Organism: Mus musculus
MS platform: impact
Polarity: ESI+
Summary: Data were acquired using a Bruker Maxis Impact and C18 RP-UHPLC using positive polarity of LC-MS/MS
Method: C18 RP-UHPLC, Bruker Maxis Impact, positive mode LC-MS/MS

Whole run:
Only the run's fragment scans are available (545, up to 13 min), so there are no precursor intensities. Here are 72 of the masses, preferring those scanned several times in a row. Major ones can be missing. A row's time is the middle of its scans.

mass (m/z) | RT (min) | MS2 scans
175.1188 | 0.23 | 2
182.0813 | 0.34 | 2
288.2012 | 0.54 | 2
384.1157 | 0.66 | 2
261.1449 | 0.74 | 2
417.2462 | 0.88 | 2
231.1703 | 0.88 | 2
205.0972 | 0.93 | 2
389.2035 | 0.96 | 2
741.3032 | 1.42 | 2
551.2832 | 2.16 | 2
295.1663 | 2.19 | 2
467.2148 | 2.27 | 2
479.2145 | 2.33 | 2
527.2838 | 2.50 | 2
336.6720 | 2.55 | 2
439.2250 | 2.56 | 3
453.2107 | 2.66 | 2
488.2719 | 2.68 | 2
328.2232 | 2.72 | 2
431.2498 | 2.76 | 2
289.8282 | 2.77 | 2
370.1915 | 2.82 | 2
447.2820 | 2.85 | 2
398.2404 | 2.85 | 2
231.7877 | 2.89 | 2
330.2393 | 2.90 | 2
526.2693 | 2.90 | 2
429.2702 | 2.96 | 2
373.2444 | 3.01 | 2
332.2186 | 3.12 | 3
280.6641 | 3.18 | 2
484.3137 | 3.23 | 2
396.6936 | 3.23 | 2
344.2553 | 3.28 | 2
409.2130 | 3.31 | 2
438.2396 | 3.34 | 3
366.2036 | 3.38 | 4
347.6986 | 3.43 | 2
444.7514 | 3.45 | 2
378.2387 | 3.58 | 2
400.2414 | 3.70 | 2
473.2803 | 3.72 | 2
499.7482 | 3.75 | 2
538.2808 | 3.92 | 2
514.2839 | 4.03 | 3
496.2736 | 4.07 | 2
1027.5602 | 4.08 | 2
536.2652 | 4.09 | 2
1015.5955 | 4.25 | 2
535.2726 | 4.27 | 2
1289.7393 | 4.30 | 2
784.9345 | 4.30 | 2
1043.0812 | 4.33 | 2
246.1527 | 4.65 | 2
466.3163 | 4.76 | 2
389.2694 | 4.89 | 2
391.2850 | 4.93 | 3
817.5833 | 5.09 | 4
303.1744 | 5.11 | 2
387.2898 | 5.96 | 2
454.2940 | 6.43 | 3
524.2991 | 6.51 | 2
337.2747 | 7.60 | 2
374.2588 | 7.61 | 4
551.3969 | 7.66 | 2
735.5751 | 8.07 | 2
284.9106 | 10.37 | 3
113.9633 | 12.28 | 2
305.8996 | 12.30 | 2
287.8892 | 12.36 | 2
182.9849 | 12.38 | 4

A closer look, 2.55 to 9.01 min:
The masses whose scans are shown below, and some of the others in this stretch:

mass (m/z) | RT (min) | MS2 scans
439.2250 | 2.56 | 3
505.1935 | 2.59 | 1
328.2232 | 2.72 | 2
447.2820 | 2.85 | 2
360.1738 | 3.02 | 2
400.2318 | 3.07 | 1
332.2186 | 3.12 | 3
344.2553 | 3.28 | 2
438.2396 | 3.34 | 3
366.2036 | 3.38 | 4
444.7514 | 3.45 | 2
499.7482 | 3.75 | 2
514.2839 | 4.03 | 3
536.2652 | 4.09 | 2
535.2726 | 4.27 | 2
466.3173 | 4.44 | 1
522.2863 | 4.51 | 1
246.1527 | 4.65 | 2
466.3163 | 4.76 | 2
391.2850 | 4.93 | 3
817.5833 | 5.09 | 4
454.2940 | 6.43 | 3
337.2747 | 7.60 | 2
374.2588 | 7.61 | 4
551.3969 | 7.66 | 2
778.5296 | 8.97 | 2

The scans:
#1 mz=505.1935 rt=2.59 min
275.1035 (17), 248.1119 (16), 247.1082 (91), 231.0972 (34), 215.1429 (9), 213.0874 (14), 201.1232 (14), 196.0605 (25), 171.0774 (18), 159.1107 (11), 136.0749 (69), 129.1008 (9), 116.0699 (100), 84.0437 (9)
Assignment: Best ion formula, uncertain: C23H29N4O9+.
Assigned peaks: 84.0437 C4H6NO+ | 116.0699 C5H10NO2+ | 136.0749 C8H10NO+ | 196.0605 C9H10NO4+ | 201.1232 C9H17N2O3+ | 213.0874 C9H13N2O4+ | 215.1429 C15H19O+ | 231.0972 C9H15N2O5+ | 247.1082 C13H15N2O3+ | 275.1035 C14H15N2O4+

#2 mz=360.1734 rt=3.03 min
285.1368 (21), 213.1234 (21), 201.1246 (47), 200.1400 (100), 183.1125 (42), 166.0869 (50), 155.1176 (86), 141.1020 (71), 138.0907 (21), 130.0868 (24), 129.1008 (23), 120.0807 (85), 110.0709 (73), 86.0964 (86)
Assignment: Small ions: 155.1176 C8H15N2O+, 141.1020 C7H13N2O+, 130.0868 C6H12NO2+, 110.0709 C5H8N3+, 86.0964 C5H12N+.

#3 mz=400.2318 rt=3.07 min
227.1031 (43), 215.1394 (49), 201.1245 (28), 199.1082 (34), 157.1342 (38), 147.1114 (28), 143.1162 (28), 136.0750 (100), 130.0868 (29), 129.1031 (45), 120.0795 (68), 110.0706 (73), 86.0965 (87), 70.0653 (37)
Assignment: Small ions: 130.0868 C6H12NO2+, 110.0706 C5H8N3+, 86.0965 C5H12N+, 70.0653 C4H8N+.

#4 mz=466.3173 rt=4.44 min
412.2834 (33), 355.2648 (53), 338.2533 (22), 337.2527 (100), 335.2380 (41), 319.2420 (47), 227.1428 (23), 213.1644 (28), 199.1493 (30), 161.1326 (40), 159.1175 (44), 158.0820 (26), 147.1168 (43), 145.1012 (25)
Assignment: glycohyocholic acid, CC(CCC(=O)NCC(=O)O)C1CCC2C3C(O)C(O)C4CC(O)CCC4(C)C3CCC12C or a close isomer (C26H43NO6, [M+H]+). Likely class: Steroids and steroid derivatives.
Candidates for C26H43NO6 [M+H]+, with the chance of each: glycohyocholic acid, CC(CCC(=O)NCC(=O)O)C1CCC2C3C(O)C(O)C4CC(O)CCC4(C)C3CCC12C, p=24% | CC(CCC(=O)NCC(=O)O)C1CCC2C3CC(O)C4CC(O)CCC4(C)C3CC(O)C12C, p=10% | CC(CCC(=O)NCC(=O)O)C1CCC2C3(O)CCC4CC(O)CCC4(C)C3CC(O)C12C, p=5% | CC12CCC3C(CCC4CCC(O)C(O)C43C)C1CCC2C(CO)CCC(=O)NCC(=O)O, p=4% | CC(CCC(=O)NCC(=O)O)C1CCC2C3CC(O)C4(O)CC(O)CCC4(C)C3CCC12C, p=4% | other, p=53%
Assigned peaks: 145.1012 C11H13+ | 147.1168 C11H15+ | 159.1175 C12H15+ | 161.1326 C12H17+ | 213.1644 C16H21+ | 227.1428 C16H19O+ | 319.2420 C24H31+ | 335.2380 C24H31O+ | 337.2527 C24H33O+ | 412.2834 C26H38NO3+ (loss of 3 H2O)

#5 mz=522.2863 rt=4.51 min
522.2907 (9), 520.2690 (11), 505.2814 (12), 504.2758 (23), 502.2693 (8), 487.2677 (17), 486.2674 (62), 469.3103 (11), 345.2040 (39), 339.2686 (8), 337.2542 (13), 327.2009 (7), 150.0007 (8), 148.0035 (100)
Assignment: Ion C26H45NNaO6S+, likely [M+Na]+ of C26H45NO6S; structure open. Likely class: Steroids and steroid derivatives.
Candidates for C26H45NO6S [M+Na]+, with the chance of each: Taurodeoxycholic acid, CC(CCC(=O)NCCS(=O)(=O)O)C1CCC2C3CCC4CC(O)CCC4(C)C3CC(O)C12C, p=28% | Taurochenodeoxycholic acid, CC(CCC(=O)NCCS(=O)(=O)O)C1CCC2C3C(O)CC4CC(O)CCC4(C)C3CCC12C, p=9% | CC(CCC(=O)NCCS(=O)(=O)O)C1CCC2C1C(C)CC1C2C(O)CC2CC(O)CCC21C, p=7% | other, p=56%
Assigned peaks: 345.2040 C19H30NaO4+ (loss of C7H15NO2S) | 504.2758 C26H43NNaO5S+ (loss of H2O) | 505.2814 C26H44NNaO5S+• | 522.2907 precursor

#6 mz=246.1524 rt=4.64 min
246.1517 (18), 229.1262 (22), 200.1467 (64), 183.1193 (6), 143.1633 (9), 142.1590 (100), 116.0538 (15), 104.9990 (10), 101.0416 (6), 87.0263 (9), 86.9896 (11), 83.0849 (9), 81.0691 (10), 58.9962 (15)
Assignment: The ion is C12H24NO2S+. Likely class: Carboxylic acids and derivatives.
Assigned peaks: 81.0691 C6H9+ (loss of C6H15NO2S) | 83.0849 C6H11+ (loss of C6H13NO2S) | 86.9896 C3H3OS+ (loss of C9H21NO) | 87.0263 C4H7S+ (loss of C8H17NO2) | 101.0416 C5H9S+ (loss of C7H15NO2) | 142.1590 C9H20N+ (loss of C3H4O2S) | 183.1193 C11H19S+ (loss of CH5NO2) | 200.1467 C11H22NS+ (loss of CH2O2) | 229.1262 C12H21O2S+ (loss of NH3) | 246.1517 precursor

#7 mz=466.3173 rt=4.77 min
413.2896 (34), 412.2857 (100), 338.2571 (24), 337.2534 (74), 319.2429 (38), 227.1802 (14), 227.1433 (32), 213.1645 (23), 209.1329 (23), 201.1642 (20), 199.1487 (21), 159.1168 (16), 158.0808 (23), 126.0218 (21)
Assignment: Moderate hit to glycocholic acid, CC(CCC(=O)NCC(=O)O)C1CCC2C3C(O)CC4CC(O)CCC4(C)C3CC(O)C12C; C26H43NO6 as [M+H]+. The formula is firmer than the structure. Could also be glycohyocholic acid (CC(CCC(=O)NCC(=O)O)C1CCC2C3C(O)C(O)C4CC(O)CCC4(C)C3CCC12C).
Assigned peaks: 158.0808 C7H12NO3+ | 159.1168 C12H15+ | 199.1487 C15H19+ | 201.1642 C15H21+ | 209.1329 C16H17+ | 213.1645 C16H21+ | 227.1433 C16H19O+ | 319.2429 C24H31+ | 337.2534 C24H33O+ | 412.2857 C26H38NO3+ (loss of 3 H2O)

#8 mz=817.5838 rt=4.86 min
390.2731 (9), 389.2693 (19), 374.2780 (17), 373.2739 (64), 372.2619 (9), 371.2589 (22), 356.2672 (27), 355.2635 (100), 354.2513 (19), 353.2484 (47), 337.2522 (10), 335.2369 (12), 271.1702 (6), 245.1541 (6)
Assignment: The ion is C48H81O10+. Likely class: Steroids and steroid derivatives.
Assigned peaks: 245.1541 C16H21O2+ | 271.1702 C18H23O2+ | 335.2369 C24H31O+ | 337.2522 C24H33O+ | 353.2484 C24H33O2+ | 355.2635 C24H35O2+ | 371.2589 C24H35O3+ | 373.2739 C24H37O3+ | 389.2693 C24H37O4+

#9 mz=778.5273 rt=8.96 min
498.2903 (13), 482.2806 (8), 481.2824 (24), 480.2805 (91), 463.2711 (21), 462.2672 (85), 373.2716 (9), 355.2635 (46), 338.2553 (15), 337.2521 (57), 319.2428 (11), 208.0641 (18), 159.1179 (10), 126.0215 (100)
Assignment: Not annotated.

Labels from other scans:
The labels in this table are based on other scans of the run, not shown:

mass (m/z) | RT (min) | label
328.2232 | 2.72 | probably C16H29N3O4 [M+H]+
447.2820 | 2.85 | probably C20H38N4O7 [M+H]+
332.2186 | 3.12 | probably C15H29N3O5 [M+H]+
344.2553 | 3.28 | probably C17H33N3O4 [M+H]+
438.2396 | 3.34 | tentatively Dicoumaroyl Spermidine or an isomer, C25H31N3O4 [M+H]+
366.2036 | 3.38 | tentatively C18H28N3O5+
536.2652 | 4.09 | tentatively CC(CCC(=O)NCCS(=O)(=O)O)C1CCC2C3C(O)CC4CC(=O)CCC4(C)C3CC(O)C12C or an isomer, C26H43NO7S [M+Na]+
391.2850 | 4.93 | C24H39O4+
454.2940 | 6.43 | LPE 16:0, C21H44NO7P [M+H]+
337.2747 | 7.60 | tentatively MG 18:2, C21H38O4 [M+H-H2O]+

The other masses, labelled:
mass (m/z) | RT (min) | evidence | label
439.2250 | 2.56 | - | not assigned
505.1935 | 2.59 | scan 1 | tentatively C23H29N4O9+
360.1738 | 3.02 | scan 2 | not assigned
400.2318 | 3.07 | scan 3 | not assigned
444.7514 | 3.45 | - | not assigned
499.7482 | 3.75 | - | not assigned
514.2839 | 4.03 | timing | probably [M+H]+ of the molecule that gives 536.2652 (C26H43NO7S)
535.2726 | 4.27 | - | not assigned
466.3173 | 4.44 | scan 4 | glycohyocholic acid or an isomer, C26H43NO6 [M+H]+
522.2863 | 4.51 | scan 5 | probably C26H45NO6S [M+Na]+
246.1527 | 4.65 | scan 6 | C12H24NO2S+
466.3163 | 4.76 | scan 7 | tentatively glycocholic acid or an isomer, C26H43NO6 [M+H]+
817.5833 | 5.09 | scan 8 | C48H81O10+
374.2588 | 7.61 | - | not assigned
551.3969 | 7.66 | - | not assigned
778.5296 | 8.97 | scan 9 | not assigned

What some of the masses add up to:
- At 4.09 min, 2 masses probably come from one molecule, tentatively CC(CCC(=O)NCCS(=O)(=O)O)C1CCC2C3C(O)CC4CC(=O)CCC4(C)C3CC(O)C12C or an isomer (C26H43NO7S): 536.2652 [M+Na]+ and 514.2839 [M+H]+.